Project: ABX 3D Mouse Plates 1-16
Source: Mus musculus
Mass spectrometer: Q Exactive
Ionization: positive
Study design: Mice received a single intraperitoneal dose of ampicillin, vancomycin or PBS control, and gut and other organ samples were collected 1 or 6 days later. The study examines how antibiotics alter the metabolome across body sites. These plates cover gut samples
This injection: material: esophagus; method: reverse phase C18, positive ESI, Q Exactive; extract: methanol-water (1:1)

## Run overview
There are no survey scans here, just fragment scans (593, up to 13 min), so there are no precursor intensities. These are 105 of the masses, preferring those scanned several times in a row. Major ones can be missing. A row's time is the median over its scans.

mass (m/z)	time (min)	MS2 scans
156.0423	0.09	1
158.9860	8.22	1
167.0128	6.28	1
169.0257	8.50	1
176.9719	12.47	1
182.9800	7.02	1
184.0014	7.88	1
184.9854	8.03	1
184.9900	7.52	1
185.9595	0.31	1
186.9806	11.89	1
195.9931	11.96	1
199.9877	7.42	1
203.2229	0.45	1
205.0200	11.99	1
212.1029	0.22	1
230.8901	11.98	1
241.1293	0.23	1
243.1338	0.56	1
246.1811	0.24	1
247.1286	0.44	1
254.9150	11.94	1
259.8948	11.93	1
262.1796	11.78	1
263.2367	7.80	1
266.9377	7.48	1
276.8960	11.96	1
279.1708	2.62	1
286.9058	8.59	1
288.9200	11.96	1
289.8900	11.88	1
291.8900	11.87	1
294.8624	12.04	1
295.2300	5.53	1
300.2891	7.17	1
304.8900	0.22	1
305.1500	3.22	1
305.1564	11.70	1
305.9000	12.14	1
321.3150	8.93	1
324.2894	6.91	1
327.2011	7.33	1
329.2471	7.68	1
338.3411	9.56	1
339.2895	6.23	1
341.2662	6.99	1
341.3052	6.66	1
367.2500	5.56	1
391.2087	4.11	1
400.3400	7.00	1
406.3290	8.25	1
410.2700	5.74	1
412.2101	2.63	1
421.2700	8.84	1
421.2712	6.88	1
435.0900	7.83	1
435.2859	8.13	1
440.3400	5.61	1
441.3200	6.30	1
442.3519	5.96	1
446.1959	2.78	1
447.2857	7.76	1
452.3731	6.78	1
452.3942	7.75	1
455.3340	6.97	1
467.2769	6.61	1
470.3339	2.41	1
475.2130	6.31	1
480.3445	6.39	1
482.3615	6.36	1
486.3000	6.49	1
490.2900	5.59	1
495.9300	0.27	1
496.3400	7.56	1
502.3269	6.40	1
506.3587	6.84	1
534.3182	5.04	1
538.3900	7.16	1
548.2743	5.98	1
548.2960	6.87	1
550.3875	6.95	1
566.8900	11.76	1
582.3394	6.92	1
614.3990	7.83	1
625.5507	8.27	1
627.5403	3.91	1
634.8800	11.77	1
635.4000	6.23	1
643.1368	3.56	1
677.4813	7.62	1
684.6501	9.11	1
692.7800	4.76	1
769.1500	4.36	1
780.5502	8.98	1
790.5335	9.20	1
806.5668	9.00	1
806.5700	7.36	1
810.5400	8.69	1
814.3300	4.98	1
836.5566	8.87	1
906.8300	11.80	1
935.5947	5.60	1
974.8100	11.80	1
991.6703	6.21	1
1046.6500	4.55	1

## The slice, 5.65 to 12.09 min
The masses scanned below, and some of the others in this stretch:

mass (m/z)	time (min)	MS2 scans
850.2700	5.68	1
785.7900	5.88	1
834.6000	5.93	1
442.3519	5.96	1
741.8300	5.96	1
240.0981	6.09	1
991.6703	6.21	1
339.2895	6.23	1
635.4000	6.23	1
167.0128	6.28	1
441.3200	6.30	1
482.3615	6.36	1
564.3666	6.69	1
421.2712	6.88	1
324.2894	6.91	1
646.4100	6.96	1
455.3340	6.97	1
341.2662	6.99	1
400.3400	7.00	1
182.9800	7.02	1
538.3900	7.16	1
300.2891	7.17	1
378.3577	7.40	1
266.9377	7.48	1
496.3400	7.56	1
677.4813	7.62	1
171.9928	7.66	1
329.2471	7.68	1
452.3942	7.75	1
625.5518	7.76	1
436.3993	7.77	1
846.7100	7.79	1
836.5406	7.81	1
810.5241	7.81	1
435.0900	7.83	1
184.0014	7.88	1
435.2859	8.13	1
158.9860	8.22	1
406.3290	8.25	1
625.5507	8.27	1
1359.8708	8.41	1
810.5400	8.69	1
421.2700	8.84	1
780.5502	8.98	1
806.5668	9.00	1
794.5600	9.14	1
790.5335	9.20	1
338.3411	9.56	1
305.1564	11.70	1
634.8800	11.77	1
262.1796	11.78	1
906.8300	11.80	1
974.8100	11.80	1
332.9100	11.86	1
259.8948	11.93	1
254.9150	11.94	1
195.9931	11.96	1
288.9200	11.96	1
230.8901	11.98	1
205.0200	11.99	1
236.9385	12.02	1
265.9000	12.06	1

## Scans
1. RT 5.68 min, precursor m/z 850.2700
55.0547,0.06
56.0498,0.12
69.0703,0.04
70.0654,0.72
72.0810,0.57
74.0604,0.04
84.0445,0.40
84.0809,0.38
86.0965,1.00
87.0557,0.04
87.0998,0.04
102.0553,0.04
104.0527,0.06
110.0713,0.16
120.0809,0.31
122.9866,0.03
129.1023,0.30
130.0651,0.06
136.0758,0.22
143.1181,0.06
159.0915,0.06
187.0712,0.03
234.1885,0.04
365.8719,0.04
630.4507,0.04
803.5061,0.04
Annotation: Low-mass fragments fit 159.0915 C10H11N2+, 143.1181 C7H15N2O+, 136.0758 C8H10NO+, 130.0651 C9H8N+, 129.1023 C6H13N2O+, 120.0809 C8H10N+, 110.0713 C5H8N3+, 86.0965 C5H12N+, 84.0809 C5H10N+, 84.0445 C4H6NO+, 72.0810 C4H10N+, 70.0654 C4H8N+, 56.0498 C3H6N+, 55.0547 C4H7+.

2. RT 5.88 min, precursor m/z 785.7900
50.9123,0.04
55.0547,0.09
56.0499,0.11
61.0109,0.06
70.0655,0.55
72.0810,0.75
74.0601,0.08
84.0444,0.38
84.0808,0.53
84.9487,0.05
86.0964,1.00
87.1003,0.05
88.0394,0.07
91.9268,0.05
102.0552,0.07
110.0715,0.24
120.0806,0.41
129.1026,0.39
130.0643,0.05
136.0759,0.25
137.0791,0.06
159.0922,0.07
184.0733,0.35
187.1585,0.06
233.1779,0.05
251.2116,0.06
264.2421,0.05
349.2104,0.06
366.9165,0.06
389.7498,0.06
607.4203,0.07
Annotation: Low-mass fragments fit 159.0922 C10H11N2+, 136.0759 C8H10NO+, 129.1026 C6H13N2O+, 120.0806 C8H10N+, 110.0715 C5H8N3+, 102.0552 C4H8NO2+, 88.0394 C3H6NO2+, 86.0964 C5H12N+, 84.0808 C5H10N+, 84.0444 C4H6NO+, 74.0601 C3H8NO+, 72.0810 C4H10N+, 70.0655 C4H8N+, 56.0499 C3H6N+, 55.0547 C4H7+.

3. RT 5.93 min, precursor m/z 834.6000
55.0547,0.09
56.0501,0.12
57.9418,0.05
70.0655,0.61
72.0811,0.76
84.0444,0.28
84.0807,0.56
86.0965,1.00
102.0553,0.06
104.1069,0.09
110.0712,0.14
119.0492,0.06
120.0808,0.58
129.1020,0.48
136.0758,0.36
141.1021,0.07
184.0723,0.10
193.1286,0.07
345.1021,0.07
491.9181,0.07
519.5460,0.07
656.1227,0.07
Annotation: Best ion formula, uncertain: C48H85NO8P+. The call may need more than this one scan.
Assigned peaks:
55.0547 C4H7+
56.0501 C3H6N+
70.0655 C4H8N+
72.0811 C4H10N+
84.0444 C4H6NO+
84.0807 C5H10N+
86.0965 C5H12N+
102.0553 C4H8NO2+
104.1069 C5H14NO+
119.0492 C8H7O+
120.0808 C8H10N+
136.0758 C8H10NO+

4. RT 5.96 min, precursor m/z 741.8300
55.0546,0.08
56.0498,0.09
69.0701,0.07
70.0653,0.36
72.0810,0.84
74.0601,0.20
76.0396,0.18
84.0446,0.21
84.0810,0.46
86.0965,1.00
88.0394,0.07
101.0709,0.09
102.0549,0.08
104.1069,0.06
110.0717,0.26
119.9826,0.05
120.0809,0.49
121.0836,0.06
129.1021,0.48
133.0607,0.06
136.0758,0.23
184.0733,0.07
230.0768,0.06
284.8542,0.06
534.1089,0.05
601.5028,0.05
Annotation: Low-mass fragments fit 136.0758 C8H10NO+, 129.1021 C6H13N2O+, 120.0809 C8H10N+, 110.0717 C5H8N3+, 104.1069 C5H14NO+, 102.0549 C4H8NO2+, 101.0709 C4H9N2O+, 88.0394 C3H6NO2+, 86.0965 C5H12N+, 84.0810 C5H10N+, 84.0446 C4H6NO+, 76.0396 C2H6NO2+, 74.0601 C3H8NO+, 72.0810 C4H10N+, 70.0653 C4H8N+, 69.0701 C5H9+, 56.0498 C3H6N+, 55.0546 C4H7+.

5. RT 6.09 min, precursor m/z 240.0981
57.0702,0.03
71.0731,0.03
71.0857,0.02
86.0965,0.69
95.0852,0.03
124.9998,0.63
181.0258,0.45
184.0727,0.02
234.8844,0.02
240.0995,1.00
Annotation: Neutral losses: C3H9N to 181.0258. Low-mass fragments fit 86.0965 C5H12N+.

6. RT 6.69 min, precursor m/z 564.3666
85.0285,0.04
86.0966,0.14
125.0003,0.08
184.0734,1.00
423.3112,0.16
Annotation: Probably PC 20:1, C28H54NO8P, as [M+H]+.
Assigned peaks:
85.0285 C4H5O2+
86.0966 C5H12N+
125.0003 C2H6O4P+
184.0734 C5H15NO4P+
423.3112 C25H43O5+

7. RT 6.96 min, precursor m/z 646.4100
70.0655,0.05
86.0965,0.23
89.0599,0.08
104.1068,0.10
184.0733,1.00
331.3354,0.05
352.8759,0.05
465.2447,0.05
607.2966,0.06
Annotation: Best ion formula, uncertain: C33H61NO9P+.
Assigned peaks:
70.0655 C4H8N+
86.0965 C5H12N+
104.1068 C5H14NO+
184.0733 C5H15NO4P+
331.3354 C24H43+

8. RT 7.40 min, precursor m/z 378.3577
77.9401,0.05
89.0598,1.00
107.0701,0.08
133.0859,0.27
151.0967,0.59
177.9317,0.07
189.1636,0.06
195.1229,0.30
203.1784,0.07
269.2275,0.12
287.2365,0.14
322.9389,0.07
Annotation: Best ion formula, uncertain: C21H48NO4+.
Assigned peaks:
107.0701 C4H11O3+
151.0967 C6H15O4+
189.1636 C14H21+
Structure candidates for C21H44O4 [M+NH4]+, most likely first:
0.47 2-[2-(2-pentadecoxyethoxy)ethoxy]ethanol, CCCCCCCCCCCCCCCOCCOCCOCCO
0.53 none of these

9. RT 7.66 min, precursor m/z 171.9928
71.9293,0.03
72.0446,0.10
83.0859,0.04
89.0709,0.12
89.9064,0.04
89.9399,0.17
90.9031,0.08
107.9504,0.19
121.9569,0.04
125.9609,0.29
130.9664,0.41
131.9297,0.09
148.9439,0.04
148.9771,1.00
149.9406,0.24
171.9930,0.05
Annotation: Likely inorganic or metal-containing ion.

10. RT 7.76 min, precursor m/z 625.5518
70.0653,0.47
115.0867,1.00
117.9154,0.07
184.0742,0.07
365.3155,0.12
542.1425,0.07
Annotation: Ion C37H73N2O5+, likely [M+H]+ of C37H72N2O5; structure open. Class: Carboxylic acids and derivatives.
Assigned peaks:
70.0653 C4H8N+
115.0867 C5H11N2O+
365.3155 C22H41N2O2+
Structure candidates for C37H72N2O5 [M+H]+, most likely first:
0.13 Ornithine-containing lipid, CC(C)CCCCCCCCCCCC(=O)OC(CCCCCCCCCCCC(C)C)CC(=O)NC(CCCN)C(=O)O
0.03 5-amino-2-(9-decanoyloxydocosanoylamino)pentanoic acid, CCCCCCCCCCCCCC(CCCCCCCC(=O)NC(CCCN)C(=O)O)OC(=O)CCCCCCCCC
0.03 CCCCCCCCCCCCCCCC(=O)OC(CCCCCCCC)CCCCCCC(=O)NC(CCCN)C(=O)O
0.81 none of these

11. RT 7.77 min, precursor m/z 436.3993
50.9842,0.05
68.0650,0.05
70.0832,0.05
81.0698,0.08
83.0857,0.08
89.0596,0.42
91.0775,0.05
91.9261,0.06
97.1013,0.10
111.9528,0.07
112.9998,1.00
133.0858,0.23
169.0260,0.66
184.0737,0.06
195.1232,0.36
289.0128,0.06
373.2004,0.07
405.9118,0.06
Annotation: The ion is C24H54NO5+. Much of the strong signal is not assigned to this ion.

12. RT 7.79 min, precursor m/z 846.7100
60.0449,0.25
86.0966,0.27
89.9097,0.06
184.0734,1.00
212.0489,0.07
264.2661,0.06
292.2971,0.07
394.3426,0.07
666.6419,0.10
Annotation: Low-mass fragments fit 86.0966 C5H12N+, 60.0449 C2H6NO+.

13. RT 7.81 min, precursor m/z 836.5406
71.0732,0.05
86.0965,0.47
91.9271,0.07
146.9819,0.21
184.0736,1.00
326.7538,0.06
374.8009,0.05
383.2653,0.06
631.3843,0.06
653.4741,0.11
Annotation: Best ion formula, uncertain: C46H79NO10P+. This scan alone may not settle the call.
Assigned peaks:
86.0965 C5H12N+
184.0736 C5H15NO4P+
653.4741 C34H70O9P+ (loss of C12H9NO)

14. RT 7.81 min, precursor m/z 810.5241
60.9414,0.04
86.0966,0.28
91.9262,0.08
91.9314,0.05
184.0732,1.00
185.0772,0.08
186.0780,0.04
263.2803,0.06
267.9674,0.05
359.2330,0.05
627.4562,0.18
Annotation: Ion C44H77NO10P+, likely [M+H]+ of C44H76NO10P; structure open. Class: Glycerophospholipids.
Assigned peaks:
86.0966 C5H12N+
184.0732 C5H15NO4P+
Structure candidates, most likely first:
0.04 CCCCCCCCCCCCCCCC(=O)OCC(COP(=O)([O-])OCC[N+](C)(C)C)OC(=O)CCCC=CCC1C=CC(=O)C1=CC1OC1CCCCC as [M+H]+
0.03 CCCCCC=CC=CC(=O)CCCCCCCC(=O)OC(COC(=O)CCCCCCCCc1oc(CCC)c(C)c1C)COP(=O)(O)OCC[N+](C)(C)C as [M+H]+
0.03 CCC=CCC(O)C=CC=CCCCCCCCC(=O)OC(COC(=O)CCCCCCCCc1oc(CCC)c(C)c1C)COP(=O)(O)OCC[N+](C)(C)C as [M+H]+
0.03 CCC=CCC(O)C=CC=CCCCCCCCC(=O)OCC(COP(=O)(O)OCC[N+](C)(C)C)OC(=O)CCCCCCCCc1oc(CCC)c(C)c1C as [M+H]+
0.87 none of these

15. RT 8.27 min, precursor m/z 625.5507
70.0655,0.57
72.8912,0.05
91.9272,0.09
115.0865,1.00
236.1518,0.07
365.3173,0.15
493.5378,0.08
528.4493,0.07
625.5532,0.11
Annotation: Ion C37H73N2O5+, likely [M+H]+ of C37H72N2O5; structure open. Class: Carboxylic acids and derivatives.
Assigned peaks:
70.0655 C4H8N+
115.0865 C5H11N2O+
365.3173 C22H41N2O2+
625.5532 C37H73N2O5+ precursor
Structure candidates for C37H72N2O5 [M+H]+, most likely first:
0.13 Ornithine-containing lipid, CC(C)CCCCCCCCCCCC(=O)OC(CCCCCCCCCCCC(C)C)CC(=O)NC(CCCN)C(=O)O
0.03 5-amino-2-(9-decanoyloxydocosanoylamino)pentanoic acid, CCCCCCCCCCCCCC(CCCCCCCC(=O)NC(CCCN)C(=O)O)OC(=O)CCCCCCCCC
0.03 CCCCCCCCCCCCCCCC(=O)OC(CCCCCCCC)CCCCCCC(=O)NC(CCCN)C(=O)O
0.81 none of these

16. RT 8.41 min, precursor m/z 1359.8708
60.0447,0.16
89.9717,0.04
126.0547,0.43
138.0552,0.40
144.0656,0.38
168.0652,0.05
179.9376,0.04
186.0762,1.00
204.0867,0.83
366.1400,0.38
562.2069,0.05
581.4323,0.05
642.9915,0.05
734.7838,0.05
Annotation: Low-mass fragments fit 168.0652 C8H10NO3+, 144.0656 C6H10NO3+, 138.0552 C7H8NO2+, 126.0547 C6H8NO2+, 60.0447 C2H6NO+.

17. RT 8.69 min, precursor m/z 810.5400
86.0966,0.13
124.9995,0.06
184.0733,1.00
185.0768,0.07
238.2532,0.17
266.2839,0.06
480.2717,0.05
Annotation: Best ion formula, uncertain: C46H78NNaO7P+. This ion alone may not settle the call.
Assigned peaks:
86.0966 C5H12N+
238.2532 C16H32N+
266.2839 C18H36N+

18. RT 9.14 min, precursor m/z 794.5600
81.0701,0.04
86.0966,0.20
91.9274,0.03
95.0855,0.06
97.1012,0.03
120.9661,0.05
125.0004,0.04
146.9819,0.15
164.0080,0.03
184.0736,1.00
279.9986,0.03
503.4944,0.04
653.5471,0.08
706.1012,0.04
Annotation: Best ion formula, uncertain: C45H79NO8P+. What was isolated is the M+2 isotope of that ion.

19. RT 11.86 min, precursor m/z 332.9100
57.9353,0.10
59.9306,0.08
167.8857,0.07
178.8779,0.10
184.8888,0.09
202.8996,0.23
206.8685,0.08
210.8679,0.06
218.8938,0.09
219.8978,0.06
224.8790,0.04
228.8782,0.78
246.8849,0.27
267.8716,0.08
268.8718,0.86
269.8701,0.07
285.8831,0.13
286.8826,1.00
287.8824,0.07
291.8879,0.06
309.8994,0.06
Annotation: Likely inorganic or metal-containing ion.

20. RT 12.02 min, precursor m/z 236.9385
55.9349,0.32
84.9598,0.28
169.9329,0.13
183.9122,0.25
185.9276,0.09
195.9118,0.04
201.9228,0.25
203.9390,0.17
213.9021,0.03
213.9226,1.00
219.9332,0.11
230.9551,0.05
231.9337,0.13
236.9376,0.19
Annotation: Likely inorganic or metal-containing ion.

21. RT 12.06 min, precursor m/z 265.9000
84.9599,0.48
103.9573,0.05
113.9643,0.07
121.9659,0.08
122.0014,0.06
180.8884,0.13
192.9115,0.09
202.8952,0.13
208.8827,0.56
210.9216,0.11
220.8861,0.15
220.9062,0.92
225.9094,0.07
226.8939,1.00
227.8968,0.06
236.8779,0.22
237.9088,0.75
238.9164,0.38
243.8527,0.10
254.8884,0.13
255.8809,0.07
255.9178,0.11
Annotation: Likely inorganic or metal-containing ion.

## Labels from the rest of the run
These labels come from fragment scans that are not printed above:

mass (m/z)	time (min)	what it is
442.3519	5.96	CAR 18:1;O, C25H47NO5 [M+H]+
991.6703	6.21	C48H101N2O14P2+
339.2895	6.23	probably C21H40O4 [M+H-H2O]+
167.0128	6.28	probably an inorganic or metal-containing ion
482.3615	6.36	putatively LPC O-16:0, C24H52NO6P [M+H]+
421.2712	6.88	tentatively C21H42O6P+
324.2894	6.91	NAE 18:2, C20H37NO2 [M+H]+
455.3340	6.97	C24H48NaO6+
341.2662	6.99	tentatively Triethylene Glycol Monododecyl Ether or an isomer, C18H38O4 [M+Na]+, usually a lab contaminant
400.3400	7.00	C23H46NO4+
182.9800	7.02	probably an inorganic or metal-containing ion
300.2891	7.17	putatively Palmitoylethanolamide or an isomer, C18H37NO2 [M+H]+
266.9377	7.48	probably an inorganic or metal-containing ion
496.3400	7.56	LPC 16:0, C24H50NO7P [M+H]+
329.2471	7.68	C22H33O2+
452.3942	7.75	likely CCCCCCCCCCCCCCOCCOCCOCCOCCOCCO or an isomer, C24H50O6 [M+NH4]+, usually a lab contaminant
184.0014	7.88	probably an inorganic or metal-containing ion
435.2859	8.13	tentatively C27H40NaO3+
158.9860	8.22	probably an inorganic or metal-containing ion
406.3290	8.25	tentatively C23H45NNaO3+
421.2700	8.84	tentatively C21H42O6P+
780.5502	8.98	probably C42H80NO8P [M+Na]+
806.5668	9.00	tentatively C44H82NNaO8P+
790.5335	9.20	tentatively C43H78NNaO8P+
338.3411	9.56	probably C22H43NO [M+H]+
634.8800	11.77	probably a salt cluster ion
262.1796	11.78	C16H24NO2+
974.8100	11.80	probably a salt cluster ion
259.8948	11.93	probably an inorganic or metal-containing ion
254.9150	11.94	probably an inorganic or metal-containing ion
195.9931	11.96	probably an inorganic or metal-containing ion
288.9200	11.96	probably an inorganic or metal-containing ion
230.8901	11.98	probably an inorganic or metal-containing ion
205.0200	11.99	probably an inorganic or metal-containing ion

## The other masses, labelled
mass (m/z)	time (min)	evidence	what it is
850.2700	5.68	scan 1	unassigned
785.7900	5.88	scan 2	unassigned
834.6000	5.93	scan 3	tentatively C48H85NO8P+
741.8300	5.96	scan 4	unassigned
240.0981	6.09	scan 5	unassigned
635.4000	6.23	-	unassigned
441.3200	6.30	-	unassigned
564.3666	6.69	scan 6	likely PC 20:1, C28H54NO8P [M+H]+
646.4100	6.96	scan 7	tentatively C33H61NO9P+
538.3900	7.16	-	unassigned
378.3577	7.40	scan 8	tentatively C21H48NO4+
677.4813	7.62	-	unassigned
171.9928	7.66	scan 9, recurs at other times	probably an inorganic or metal-containing ion (perhaps background, or a peak's tail)
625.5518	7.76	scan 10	probably C37H72N2O5 [M+H]+
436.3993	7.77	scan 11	probably C24H54NO5+ (the spectrum may be mixed)
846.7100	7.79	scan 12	unassigned
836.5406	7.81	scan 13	tentatively C46H79NO10P+
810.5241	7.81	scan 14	probably C44H76NO10P [M+H]+
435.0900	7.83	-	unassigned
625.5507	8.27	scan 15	probably C37H72N2O5 [M+H]+
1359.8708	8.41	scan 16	unassigned
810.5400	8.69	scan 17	tentatively C46H78NNaO7P+
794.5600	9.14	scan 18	perhaps an isotope peak of C45H79NO8P+
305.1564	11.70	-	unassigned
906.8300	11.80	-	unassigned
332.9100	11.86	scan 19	probably an inorganic or metal-containing ion
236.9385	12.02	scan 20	probably an inorganic or metal-containing ion
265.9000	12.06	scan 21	probably an inorganic or metal-containing ion